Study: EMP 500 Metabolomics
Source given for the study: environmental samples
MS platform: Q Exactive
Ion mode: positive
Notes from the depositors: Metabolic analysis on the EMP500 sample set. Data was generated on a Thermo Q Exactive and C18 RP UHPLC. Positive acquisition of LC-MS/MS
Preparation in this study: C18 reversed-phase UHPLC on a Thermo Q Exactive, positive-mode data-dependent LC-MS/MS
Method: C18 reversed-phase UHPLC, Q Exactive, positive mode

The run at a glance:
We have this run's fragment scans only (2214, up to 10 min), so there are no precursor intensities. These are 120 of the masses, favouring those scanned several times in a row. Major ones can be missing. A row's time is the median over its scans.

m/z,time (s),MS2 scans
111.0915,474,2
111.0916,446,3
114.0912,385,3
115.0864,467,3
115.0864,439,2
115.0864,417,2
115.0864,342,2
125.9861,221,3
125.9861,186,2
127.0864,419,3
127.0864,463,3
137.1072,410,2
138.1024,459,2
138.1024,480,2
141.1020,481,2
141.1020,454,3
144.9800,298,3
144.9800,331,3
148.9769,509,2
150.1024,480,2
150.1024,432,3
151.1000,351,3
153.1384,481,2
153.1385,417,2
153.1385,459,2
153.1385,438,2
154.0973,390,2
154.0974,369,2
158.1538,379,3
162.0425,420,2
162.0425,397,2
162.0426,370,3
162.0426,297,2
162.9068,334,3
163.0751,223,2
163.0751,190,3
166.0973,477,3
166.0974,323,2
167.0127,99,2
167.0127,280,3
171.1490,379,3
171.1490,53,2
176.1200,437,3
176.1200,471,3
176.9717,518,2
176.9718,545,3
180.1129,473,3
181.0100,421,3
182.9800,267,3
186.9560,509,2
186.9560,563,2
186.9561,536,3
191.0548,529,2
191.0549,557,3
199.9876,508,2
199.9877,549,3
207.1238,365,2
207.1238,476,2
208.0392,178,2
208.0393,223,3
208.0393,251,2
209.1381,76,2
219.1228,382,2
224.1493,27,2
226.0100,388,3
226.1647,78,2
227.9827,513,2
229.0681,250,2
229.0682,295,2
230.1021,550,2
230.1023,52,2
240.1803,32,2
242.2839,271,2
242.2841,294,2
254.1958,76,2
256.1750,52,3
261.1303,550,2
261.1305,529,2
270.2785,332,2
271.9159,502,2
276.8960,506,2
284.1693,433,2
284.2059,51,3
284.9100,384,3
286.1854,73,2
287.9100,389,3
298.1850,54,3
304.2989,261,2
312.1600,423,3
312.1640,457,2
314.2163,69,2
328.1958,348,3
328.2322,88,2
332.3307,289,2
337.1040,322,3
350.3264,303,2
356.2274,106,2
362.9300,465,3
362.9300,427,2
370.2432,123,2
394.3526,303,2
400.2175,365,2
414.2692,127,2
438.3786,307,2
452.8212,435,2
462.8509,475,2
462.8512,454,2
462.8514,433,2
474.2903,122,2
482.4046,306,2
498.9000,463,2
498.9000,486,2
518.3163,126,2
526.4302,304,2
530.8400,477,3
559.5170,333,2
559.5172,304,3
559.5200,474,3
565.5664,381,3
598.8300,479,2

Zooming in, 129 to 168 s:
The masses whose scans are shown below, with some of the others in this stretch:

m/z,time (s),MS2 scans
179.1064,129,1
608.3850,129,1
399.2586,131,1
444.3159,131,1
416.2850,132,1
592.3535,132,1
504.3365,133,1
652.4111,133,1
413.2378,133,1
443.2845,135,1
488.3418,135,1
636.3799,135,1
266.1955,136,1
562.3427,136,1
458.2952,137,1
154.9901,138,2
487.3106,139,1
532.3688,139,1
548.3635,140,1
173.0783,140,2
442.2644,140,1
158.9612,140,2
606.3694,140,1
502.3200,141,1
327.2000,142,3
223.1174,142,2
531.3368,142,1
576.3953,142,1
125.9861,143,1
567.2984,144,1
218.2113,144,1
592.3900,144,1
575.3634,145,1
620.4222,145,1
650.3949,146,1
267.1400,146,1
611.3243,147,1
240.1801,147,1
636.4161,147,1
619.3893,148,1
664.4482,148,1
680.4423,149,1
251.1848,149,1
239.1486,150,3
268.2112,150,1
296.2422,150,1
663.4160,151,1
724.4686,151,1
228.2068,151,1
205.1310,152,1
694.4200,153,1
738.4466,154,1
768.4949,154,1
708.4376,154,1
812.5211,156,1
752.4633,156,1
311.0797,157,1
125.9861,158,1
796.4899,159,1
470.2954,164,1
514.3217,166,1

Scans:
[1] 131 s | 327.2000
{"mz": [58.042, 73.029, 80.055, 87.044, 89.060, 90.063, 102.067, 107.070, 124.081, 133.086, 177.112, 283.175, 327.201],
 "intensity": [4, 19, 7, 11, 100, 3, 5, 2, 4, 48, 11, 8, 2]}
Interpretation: [M+H]+ of C14H30O8, probably heptaethylene glycol, OCCOCCOCCOCCOCCOCCOCCO. Class: Organooxygen compounds.
Annotated peaks:
- m/z 327.201 C14H31O8+ (precursor)
- m/z 283.175 C12H27O7+
- m/z 177.112 C8H17O4+
- m/z 89.060 C4H9O2+
- m/z 87.044 C4H7O2+
- m/z 73.029 C3H5O2+
Possible structures for C14H30O8 [M+H]+ (probability):
- heptaethylene glycol, OCCOCCOCCOCCOCCOCCOCCO: 0.73
- not listed: 0.27

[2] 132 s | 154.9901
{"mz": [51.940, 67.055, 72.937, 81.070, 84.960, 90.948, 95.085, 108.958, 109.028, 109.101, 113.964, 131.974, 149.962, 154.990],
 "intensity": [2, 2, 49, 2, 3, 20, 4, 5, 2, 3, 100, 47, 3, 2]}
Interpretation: Reads as inorganic or metal-containing ion.

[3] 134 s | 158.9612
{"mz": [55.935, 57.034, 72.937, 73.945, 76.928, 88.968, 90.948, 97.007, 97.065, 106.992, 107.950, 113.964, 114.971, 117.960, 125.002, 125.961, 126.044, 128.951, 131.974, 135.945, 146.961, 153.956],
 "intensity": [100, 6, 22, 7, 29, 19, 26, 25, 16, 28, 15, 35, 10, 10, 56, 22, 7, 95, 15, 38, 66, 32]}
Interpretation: Reads as inorganic or metal-containing ion.

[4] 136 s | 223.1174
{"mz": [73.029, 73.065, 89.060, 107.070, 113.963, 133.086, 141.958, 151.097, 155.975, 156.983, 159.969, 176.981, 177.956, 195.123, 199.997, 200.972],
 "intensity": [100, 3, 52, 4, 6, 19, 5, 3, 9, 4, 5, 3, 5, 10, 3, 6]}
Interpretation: [M+H]+ of C9H18O6; best candidate, uncertain: 2-[2-[2-(2-hydroxyethoxy)ethoxy]ethoxy]ethyl formate, O=COCCOCCOCCOCCO.
Annotated peaks:
- m/z 195.123 C8H19O5+
- m/z 89.060 C4H9O2+
- m/z 73.029 C3H5O2+
Possible structures for C9H18O6 [M+H]+ (probability):
- 2-[2-[2-(2-hydroxyethoxy)ethoxy]ethoxy]ethyl formate, O=COCCOCCOCCOCCO: 0.50
- not listed: 0.50

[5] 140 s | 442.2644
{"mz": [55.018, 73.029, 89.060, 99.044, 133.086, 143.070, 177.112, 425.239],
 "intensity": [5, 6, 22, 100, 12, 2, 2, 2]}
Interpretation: Likely formula C19H36O10 ([M+NH4]+, ion C19H40NO10+). This scan alone may not settle the call.
Annotated peaks:
- m/z 99.044 C5H7O2+
- m/z 89.060 C4H9O2+
- m/z 73.029 C3H5O2+
- m/z 55.018 C3H3O+
Possible structures for C19H36O10 [M+NH4]+ (probability):
- C=CC(=O)OCCOCCOCCOCCOCCOCCOCCOCCO: 0.16
- not listed: 0.84

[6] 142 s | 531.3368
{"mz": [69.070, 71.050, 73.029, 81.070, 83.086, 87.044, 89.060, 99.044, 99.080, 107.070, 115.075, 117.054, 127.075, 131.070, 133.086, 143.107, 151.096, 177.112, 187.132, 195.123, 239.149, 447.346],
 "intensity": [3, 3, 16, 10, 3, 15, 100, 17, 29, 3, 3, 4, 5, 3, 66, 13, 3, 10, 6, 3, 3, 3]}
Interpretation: Likely formula C24H50O12 ([M+H]+, ion C24H51O12+).
Annotated peaks:
- m/z 187.132 C10H19O3+
- m/z 177.112 C8H17O4+
- m/z 143.107 C8H15O2+
- m/z 127.075 C7H11O2+
- m/z 117.054 C5H9O3+
- m/z 99.080 C6H11O+
- m/z 99.044 C5H7O2+
- m/z 89.060 C4H9O2+
- m/z 87.044 C4H7O2+
- m/z 81.070 C6H9+
- m/z 73.029 C3H5O2+
Possible structures for C24H50O12 [M+H]+ (probability):
- CCC(COCCOCCOCCO)(COCCOCCOCCO)COCCOCCOCCO: 0.12
- OCCOCCOCCOCCOCCOCCCCC(O)COCCOCCOCCOCCO (in silico): 0.05
- not listed: 0.83

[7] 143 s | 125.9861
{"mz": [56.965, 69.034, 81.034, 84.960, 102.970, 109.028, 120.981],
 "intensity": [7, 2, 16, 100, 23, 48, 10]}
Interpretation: Reads as calcium adduct ion (CaC3H4NO2+).

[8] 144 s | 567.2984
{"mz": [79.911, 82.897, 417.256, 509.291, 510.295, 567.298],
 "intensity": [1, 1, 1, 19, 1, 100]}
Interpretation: Likely formula C24H48O13 ([M+Na]+, ion C24H48NaO13+). This ion alone may not settle the call.
Annotated peaks:
- m/z 567.298 C24H48NaO13+ (precursor)
- m/z 509.291 C22H46NaO11+

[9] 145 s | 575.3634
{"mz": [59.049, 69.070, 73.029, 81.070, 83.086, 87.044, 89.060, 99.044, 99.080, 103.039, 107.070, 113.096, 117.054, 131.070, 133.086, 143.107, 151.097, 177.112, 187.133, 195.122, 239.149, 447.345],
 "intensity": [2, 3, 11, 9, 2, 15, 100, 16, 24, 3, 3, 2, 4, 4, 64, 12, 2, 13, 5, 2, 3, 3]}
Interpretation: Likely formula C26H54O13 ([M+H]+, ion C26H55O13+).
Annotated peaks:
- m/z 187.133 C10H19O3+
- m/z 177.112 C8H17O4+
- m/z 143.107 C8H15O2+
- m/z 131.070 C6H11O3+
- m/z 117.054 C5H9O3+
- m/z 99.080 C6H11O+
- m/z 99.044 C5H7O2+
- m/z 89.060 C4H9O2+
- m/z 87.044 C4H7O2+
- m/z 81.070 C6H9+
- m/z 73.029 C3H5O2+
Possible structures for C26H54O13 [M+H]+ (probability):
- CCC(CO)(COCCOCCOCCOCCOCCO)COCCOCCOCCOCCOCCO (in silico): 0.11
- not listed: 0.89

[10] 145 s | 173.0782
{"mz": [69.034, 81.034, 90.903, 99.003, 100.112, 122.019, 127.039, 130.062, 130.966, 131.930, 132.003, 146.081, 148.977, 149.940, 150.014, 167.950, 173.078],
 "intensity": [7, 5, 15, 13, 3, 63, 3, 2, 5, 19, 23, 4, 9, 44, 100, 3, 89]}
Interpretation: Tentative composition C6H14NaO4+. This scan alone may not settle the call. Some main peaks are unassigned, so the spectrum may be mixed.

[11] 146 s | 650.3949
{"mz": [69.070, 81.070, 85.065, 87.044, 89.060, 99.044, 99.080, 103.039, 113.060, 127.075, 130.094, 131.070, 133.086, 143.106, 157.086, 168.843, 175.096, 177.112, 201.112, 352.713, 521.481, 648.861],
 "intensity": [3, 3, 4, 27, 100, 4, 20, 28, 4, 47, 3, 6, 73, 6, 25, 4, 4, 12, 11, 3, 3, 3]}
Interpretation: Likely formula C28H56O15 ([M+NH4]+, ion C28H60NO15+).
Annotated peaks:
- m/z 201.112 C10H17O4+
- m/z 177.112 C8H17O4+
- m/z 157.086 C8H13O3+
- m/z 143.106 C8H15O2+
- m/z 131.070 C6H11O3+
- m/z 127.075 C7H11O2+
- m/z 113.060 C6H9O2+
- m/z 103.039 C4H7O3+
- m/z 99.080 C6H11O+
- m/z 89.060 C4H9O2+
- m/z 87.044 C4H7O2+

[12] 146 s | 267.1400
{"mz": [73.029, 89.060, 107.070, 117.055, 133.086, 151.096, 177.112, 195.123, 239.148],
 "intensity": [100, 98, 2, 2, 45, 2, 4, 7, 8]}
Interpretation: Tentative composition C15H23O2S+. This ion alone may not settle the call.
Annotated peaks:
- m/z 73.029 C3H5O2+

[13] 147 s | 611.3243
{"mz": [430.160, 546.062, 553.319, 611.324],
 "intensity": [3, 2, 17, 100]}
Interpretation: Likely formula C26H52O14 ([M+Na]+, ion C26H52NaO14+). This ion alone may not settle the call.

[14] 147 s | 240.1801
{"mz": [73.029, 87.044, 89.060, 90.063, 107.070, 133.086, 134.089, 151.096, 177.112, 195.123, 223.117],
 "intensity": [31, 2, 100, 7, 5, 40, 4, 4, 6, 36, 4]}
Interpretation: [M+NH4]+ of C10H22O5; best candidate, uncertain: 3,6,9,12-Tetraoxatetradecan-1-ol, CCOCCOCCOCCOCCO. Class: Organooxygen compounds.
Annotated peaks:
- m/z 195.123 C8H19O5+
- m/z 177.112 C8H17O4+
- m/z 107.070 C4H11O3+
- m/z 89.060 C4H9O2+
- m/z 73.029 C3H5O2+
Possible structures for C10H22O5 [M+NH4]+ (probability):
- 3,6,9,12-Tetraoxatetradecan-1-ol, CCOCCOCCOCCOCCO: 0.54
- not listed: 0.46

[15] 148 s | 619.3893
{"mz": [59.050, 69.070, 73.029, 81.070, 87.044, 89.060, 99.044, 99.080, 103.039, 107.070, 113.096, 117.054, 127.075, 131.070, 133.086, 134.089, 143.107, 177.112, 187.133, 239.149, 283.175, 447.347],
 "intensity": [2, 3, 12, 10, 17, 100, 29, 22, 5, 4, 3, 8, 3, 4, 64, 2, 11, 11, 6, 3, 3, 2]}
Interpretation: Tentative composition C28H59O14+.
Annotated peaks:
- m/z 187.133 C10H19O3+
- m/z 177.112 C8H17O4+
- m/z 143.107 C8H15O2+
- m/z 117.054 C5H9O3+
- m/z 103.039 C4H7O3+
- m/z 99.080 C6H11O+
- m/z 99.044 C5H7O2+
- m/z 89.060 C4H9O2+
- m/z 87.044 C4H7O2+
- m/z 81.070 C6H9+
- m/z 73.029 C3H5O2+

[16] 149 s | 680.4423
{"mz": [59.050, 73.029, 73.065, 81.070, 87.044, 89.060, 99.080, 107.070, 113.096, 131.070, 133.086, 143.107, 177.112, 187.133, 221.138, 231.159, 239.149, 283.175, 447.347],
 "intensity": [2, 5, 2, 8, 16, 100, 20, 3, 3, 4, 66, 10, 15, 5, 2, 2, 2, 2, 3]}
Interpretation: Tentatively OCCOCCOCCOCCOCCOCCOCCCCOCCOCCOCCOCCOCCOCCOCCO or a related isomer (C30H62O15, [M+NH4]+).
Annotated peaks:
- m/z 187.133 C10H19O3+
- m/z 177.112 C8H17O4+
- m/z 143.107 C8H15O2+
- m/z 131.070 C6H11O3+
- m/z 99.080 C6H11O+
- m/z 89.060 C4H9O2+
- m/z 87.044 C4H7O2+
- m/z 81.070 C6H9+
- m/z 73.029 C3H5O2+

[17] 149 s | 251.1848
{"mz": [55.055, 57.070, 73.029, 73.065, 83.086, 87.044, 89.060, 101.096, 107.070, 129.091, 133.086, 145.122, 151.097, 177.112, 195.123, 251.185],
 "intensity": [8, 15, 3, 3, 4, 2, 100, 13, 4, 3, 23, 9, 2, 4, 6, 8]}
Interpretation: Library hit: Tetraethyleneglycol monobutyl ether; C12H26O5; [M+H]+; CCCCOCCOCCOCCOCCO. Stereochemistry is not determined.
Annotated peaks:
- m/z 251.185 C12H27O5+ (precursor)
- m/z 195.123 C8H19O5+
- m/z 177.112 C8H17O4+
- m/z 151.097 C6H15O4+
- m/z 145.122 C8H17O2+
- m/z 107.070 C4H11O3+
- m/z 101.096 C6H13O+
- m/z 89.060 C4H9O2+
- m/z 87.044 C4H7O2+
- m/z 83.086 C6H11+
- m/z 73.065 C4H9O+
- m/z 57.070 C4H9+
- m/z 55.055 C4H7+

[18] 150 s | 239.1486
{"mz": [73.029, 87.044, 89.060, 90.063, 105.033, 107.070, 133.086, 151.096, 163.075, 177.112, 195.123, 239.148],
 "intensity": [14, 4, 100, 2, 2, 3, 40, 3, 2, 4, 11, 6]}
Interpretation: [M+H]+ of C10H22O6, probably pentaethylene glycol, OCCOCCOCCOCCOCCO.
Annotated peaks:
- m/z 239.148 C10H23O6+ (precursor)
- m/z 195.123 C8H19O5+
- m/z 89.060 C4H9O2+
- m/z 87.044 C4H7O2+
- m/z 73.029 C3H5O2+
Possible structures for C10H22O6 [M+H]+ (probability):
- pentaethylene glycol, OCCOCCOCCOCCOCCO: 0.88
- not listed: 0.12

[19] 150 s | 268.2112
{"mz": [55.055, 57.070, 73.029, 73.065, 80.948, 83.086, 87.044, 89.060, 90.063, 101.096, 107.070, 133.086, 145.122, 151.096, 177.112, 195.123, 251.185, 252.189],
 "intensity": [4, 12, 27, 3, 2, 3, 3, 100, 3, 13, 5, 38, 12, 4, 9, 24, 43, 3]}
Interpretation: Appears at about the same time as scan 17, and together they fit one molecule, C12H26O5, as [M+H]+ there and [M+NH4]+ here. [M+NH4]+ of C12H26O5, probably Tetraethyleneglycol monobutyl ether, CCCCOCCOCCOCCOCCO.
Annotated peaks:
- m/z 251.185 C12H27O5+
- m/z 195.123 C8H19O5+
- m/z 145.122 C8H17O2+
- m/z 107.070 C4H11O3+
- m/z 101.096 C6H13O+
- m/z 89.060 C4H9O2+
- m/z 73.029 C3H5O2+
- m/z 57.070 C4H9+
Possible structures for C12H26O5 [M+NH4]+ (probability):
- Tetraethyleneglycol monobutyl ether, CCCCOCCOCCOCCOCCO: 0.90
- not listed: 0.10

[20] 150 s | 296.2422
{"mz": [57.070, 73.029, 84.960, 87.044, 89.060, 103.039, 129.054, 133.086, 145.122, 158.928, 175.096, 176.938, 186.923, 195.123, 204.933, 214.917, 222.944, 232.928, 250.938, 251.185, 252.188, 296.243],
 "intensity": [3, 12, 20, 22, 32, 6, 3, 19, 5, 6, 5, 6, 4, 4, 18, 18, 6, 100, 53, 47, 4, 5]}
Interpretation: Reads as inorganic or metal-containing ion.

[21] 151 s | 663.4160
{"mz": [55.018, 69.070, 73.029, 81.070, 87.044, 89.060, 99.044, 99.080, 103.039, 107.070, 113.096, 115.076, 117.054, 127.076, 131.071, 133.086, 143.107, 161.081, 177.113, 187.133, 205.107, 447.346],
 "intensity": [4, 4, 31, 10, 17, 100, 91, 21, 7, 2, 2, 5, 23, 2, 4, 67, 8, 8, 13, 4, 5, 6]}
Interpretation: Elutes with scan 16, and the two masses fit one molecule, C30H62O15, as [M+NH4]+ there and [M+H]+ here. Without that clue: Likely formula C32H54N8O7 ([M+H]+, ion C32H55N8O7+). This scan alone may not settle the call.
Annotated peaks:
- m/z 205.107 C9H17O5+
- m/z 161.081 C7H13O4+
- m/z 143.107 C8H15O2+
- m/z 131.071 C6H11O3+
- m/z 117.054 C5H9O3+
- m/z 115.076 C6H11O2+
- m/z 103.039 C4H7O3+
- m/z 99.080 C6H11O+
- m/z 99.044 C5H7O2+
- m/z 87.044 C4H7O2+
- m/z 81.070 C6H9+
- m/z 73.029 C3H5O2+

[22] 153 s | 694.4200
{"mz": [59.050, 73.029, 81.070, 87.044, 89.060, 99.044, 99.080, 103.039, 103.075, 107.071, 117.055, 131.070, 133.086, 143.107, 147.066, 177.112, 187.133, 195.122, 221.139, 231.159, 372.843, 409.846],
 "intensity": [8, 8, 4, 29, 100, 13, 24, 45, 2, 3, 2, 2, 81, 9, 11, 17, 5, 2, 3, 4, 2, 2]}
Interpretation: Likely formula C30H60O16 ([M+NH4]+, ion C30H64NO16+).
Annotated peaks:
- m/z 231.159 C12H23O4+
- m/z 187.133 C10H19O3+
- m/z 177.112 C8H17O4+
- m/z 147.066 C6H11O4+
- m/z 143.107 C8H15O2+
- m/z 103.039 C4H7O3+
- m/z 99.080 C6H11O+
- m/z 99.044 C5H7O2+
- m/z 89.060 C4H9O2+
- m/z 87.044 C4H7O2+
- m/z 81.070 C6H9+
- m/z 73.029 C3H5O2+
- m/z 59.050 C3H7O+

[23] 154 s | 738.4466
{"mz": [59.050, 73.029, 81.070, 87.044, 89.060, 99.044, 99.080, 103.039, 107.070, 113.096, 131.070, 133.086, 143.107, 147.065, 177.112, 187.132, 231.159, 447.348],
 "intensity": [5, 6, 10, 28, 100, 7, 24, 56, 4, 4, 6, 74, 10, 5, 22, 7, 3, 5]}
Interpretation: Likely formula C32H64O17 ([M+NH4]+, ion C32H68NO17+).
Annotated peaks:
- m/z 187.132 C10H19O3+
- m/z 177.112 C8H17O4+
- m/z 147.065 C6H11O4+
- m/z 143.107 C8H15O2+
- m/z 131.070 C6H11O3+
- m/z 103.039 C4H7O3+
- m/z 99.080 C6H11O+
- m/z 99.044 C5H7O2+
- m/z 89.060 C4H9O2+
- m/z 87.044 C4H7O2+
- m/z 81.070 C6H9+
- m/z 73.029 C3H5O2+
- m/z 59.050 C3H7O+
Possible structures for C32H64O17 [M+NH4]+ (probability):
- CC(C)(C)OC(=O)COCCOCCOCCOCCOCCOCCOCCOCCOCCOCCOCCOCCOCCOO (in silico): 0.07
- CC(=O)OCCOCCOCCOCCOCCOCCOCCOCCOCCOCCOCCOCCOCCOCCOCCO: 0.04
- not listed: 0.89

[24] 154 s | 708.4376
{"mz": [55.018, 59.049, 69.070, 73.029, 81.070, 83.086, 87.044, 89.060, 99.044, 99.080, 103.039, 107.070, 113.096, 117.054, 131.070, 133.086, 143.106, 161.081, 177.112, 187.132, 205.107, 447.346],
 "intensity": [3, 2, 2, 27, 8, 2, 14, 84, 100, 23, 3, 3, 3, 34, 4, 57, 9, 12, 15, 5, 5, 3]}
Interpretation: Likely formula C31H62O16 ([M+NH4]+, ion C31H66NO16+).
Annotated peaks:
- m/z 205.107 C9H17O5+
- m/z 187.132 C10H19O3+
- m/z 177.112 C8H17O4+
- m/z 161.081 C7H13O4+
- m/z 143.106 C8H15O2+
- m/z 131.070 C6H11O3+
- m/z 117.054 C5H9O3+
- m/z 99.080 C6H11O+
- m/z 99.044 C5H7O2+
- m/z 89.060 C4H9O2+
- m/z 87.044 C4H7O2+
- m/z 81.070 C6H9+
- m/z 73.029 C3H5O2+

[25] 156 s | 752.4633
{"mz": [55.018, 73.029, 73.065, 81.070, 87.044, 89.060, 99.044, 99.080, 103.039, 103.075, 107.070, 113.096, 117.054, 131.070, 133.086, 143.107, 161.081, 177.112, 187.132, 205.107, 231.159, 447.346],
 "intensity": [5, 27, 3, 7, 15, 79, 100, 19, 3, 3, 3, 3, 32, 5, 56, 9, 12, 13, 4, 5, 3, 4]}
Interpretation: Likely formula C33H66O17 ([M+NH4]+, ion C33H70NO17+).
Annotated peaks:
- m/z 205.107 C9H17O5+
- m/z 187.132 C10H19O3+
- m/z 177.112 C8H17O4+
- m/z 161.081 C7H13O4+
- m/z 143.107 C8H15O2+
- m/z 131.070 C6H11O3+
- m/z 117.054 C5H9O3+
- m/z 99.080 C6H11O+
- m/z 99.044 C5H7O2+
- m/z 89.060 C4H9O2+
- m/z 87.044 C4H7O2+
- m/z 81.070 C6H9+
- m/z 73.029 C3H5O2+
- m/z 55.018 C3H3O+

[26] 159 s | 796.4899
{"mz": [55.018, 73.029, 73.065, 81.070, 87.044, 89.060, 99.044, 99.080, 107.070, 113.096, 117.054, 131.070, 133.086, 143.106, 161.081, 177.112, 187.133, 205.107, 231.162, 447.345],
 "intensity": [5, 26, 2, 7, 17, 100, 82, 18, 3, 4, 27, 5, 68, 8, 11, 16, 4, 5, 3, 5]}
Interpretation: Likely formula C35H70O18 ([M+NH4]+, ion C35H74NO18+).
Annotated peaks:
- m/z 205.107 C9H17O5+
- m/z 177.112 C8H17O4+
- m/z 161.081 C7H13O4+
- m/z 143.106 C8H15O2+
- m/z 131.070 C6H11O3+
- m/z 117.054 C5H9O3+
- m/z 99.080 C6H11O+
- m/z 99.044 C5H7O2+
- m/z 89.060 C4H9O2+
- m/z 87.044 C4H7O2+
- m/z 81.070 C6H9+
- m/z 73.029 C3H5O2+
- m/z 55.018 C3H3O+

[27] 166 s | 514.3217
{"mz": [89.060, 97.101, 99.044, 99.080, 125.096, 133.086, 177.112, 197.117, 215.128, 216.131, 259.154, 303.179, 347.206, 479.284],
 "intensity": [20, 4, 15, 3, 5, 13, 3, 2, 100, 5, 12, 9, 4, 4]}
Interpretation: Likely formula C23H44O11 ([M+NH4]+, ion C23H48NO11+).
Annotated peaks:
- m/z 479.284 C23H43O10+
- m/z 259.154 C13H23O5+
- m/z 215.128 C11H19O4+
- m/z 125.096 C8H13O+
- m/z 99.044 C5H7O2+
- m/z 97.101 C7H13+
- m/z 89.060 C4H9O2+
Possible structures for C23H44O11 [M+NH4]+ (probability):
- O=C(O)CCCCCCCC(=O)OCCOCCOCCOCCOCCOCCOCCO (in silico): 0.15
- O=C(CCCCCCCC(=O)OCCOCCOCCOCCO)OCCOCCOCCO (in silico): 0.07
- not listed: 0.78

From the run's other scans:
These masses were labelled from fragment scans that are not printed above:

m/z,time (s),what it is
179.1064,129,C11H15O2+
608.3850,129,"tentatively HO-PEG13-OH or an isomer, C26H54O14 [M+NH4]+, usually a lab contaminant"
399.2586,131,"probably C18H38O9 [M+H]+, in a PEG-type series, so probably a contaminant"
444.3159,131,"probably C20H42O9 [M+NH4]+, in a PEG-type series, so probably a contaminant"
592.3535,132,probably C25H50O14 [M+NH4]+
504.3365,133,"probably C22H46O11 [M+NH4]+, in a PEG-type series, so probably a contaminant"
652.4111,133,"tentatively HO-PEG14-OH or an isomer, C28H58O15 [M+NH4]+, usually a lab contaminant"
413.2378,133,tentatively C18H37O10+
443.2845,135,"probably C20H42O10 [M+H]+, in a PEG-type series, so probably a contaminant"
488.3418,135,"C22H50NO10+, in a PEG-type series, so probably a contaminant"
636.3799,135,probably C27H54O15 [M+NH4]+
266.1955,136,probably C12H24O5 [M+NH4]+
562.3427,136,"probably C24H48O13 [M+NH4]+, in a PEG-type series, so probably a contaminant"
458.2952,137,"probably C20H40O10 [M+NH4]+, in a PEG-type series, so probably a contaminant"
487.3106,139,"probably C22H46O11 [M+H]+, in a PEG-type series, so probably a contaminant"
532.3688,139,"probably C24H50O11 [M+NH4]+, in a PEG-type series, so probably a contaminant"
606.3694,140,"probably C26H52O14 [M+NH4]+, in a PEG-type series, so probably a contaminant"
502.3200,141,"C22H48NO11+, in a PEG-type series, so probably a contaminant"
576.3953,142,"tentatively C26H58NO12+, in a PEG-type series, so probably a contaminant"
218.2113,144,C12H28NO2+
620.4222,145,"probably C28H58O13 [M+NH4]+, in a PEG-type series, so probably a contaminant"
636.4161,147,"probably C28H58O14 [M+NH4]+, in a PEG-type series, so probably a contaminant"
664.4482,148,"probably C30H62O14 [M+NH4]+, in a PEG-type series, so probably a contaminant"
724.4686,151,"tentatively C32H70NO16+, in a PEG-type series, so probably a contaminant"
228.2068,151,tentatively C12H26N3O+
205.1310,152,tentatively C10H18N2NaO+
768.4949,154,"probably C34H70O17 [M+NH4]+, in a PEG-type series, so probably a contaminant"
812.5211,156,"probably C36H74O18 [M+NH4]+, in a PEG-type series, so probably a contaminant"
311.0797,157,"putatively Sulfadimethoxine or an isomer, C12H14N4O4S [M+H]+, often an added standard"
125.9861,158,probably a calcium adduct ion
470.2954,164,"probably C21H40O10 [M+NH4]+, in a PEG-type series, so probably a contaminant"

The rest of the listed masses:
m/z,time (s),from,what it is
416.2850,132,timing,"probably [M+NH4]+ of the molecule that gives 399.2586 (C18H38O9), in a PEG-type series, so probably a contaminant"
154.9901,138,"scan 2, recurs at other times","probably an inorganic or metal-containing ion (perhaps background, or a peak's tail)"
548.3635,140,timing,"probably [M+NH4]+ of the molecule that gives 531.3368 (C24H50O12), in a PEG-type series, so probably a contaminant"
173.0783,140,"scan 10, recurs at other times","tentatively C6H14NaO4+ (the spectrum may be mixed) (perhaps background, or a peak's tail)"
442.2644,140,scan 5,probably C19H36O10 [M+NH4]+
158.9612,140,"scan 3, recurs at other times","probably an inorganic or metal-containing ion (perhaps background, or a peak's tail)"
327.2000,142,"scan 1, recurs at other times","likely heptaethylene glycol, C14H30O8 [M+H]+, usually a lab contaminant (perhaps background, or a peak's tail)"
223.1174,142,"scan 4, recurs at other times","tentatively 2-[2-[2-(2-hydroxyethoxy)ethoxy]ethoxy]ethyl formate, C9H18O6 [M+H]+, usually a lab contaminant (perhaps background, or a peak's tail)"
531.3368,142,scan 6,"probably C24H50O12 [M+H]+, in a PEG-type series, so probably a contaminant"
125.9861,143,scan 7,probably a calcium adduct ion
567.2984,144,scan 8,probably C24H48O13 [M+Na]+
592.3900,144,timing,"probably [M+NH4]+ of the molecule that gives 575.3634 (C26H54O13), in a PEG-type series, so probably a contaminant"
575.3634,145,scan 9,"probably C26H54O13 [M+H]+, in a PEG-type series, so probably a contaminant"
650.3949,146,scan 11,"probably C28H56O15 [M+NH4]+, in a PEG-type series, so probably a contaminant"
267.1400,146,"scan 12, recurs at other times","tentatively C15H23O2S+ (perhaps background, or a peak's tail)"
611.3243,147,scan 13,probably C26H52O14 [M+Na]+
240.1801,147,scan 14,"tentatively 3,6,9,12-Tetraoxatetradecan-1-ol, C10H22O5 [M+NH4]+, usually a lab contaminant"
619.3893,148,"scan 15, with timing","probably [M+H]+ of the molecule that gives 636.4161 (C28H58O14), in a PEG-type series, so probably a contaminant"
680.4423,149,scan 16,"tentatively OCCOCCOCCOCCOCCOCCOCCCCOCCOCCOCCOCCOCCOCCOCCO or an isomer, C30H62O15 [M+NH4]+, usually a lab contaminant"
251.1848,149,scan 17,"putatively Tetraethyleneglycol monobutyl ether, C12H26O5 [M+H]+, usually a lab contaminant"
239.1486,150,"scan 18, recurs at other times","likely pentaethylene glycol, C10H22O6 [M+H]+, usually a lab contaminant (perhaps background, or a peak's tail)"
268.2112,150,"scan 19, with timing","probably [M+NH4]+ of the molecule that gives 251.1848 (putatively Tetraethyleneglycol monobutyl ether), usually a lab contaminant"
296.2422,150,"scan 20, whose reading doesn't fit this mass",unknown
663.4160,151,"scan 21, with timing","probably C32H54N8O7 [M+H]+, though it may just be [M+H]+ of the molecule that gives 680.4423 (C30H62O15), usually a lab contaminant"
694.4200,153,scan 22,"probably C30H60O16 [M+NH4]+, in a PEG-type series, so probably a contaminant"
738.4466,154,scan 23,"probably C32H64O17 [M+NH4]+, in a PEG-type series, so probably a contaminant"
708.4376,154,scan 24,probably C31H62O16 [M+NH4]+
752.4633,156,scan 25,probably C33H66O17 [M+NH4]+
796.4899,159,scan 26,probably C35H70O18 [M+NH4]+
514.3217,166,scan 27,"probably C23H44O11 [M+NH4]+, in a PEG-type series, so probably a contaminant"

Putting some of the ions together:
- At 131 s, 2 masses probably come from one molecule, C18H38O9, in a PEG-type series, so probably a contaminant: 399.2586 [M+H]+ and 416.2850 [M+NH4]+.
- At 142 s, 2 masses probably come from one molecule, C24H50O12, in a PEG-type series, so probably a contaminant: 531.3368 [M+H]+ and 548.3635 [M+NH4]+.
- At 145 s, 2 masses probably come from one molecule, C26H54O13, in a PEG-type series, so probably a contaminant: 575.3634 [M+H]+ and 592.3900 [M+NH4]+.
- At 147 s, 2 masses probably come from one molecule, C28H58O14, in a PEG-type series, so probably a contaminant: 636.4161 [M+NH4]+ and 619.3893 [M+H]+.
- At 149 s, 2 masses probably come from one molecule, putatively Tetraethyleneglycol monobutyl ether (C12H26O5), usually a lab contaminant: 251.1848 [M+H]+ and 268.2112 [M+NH4]+.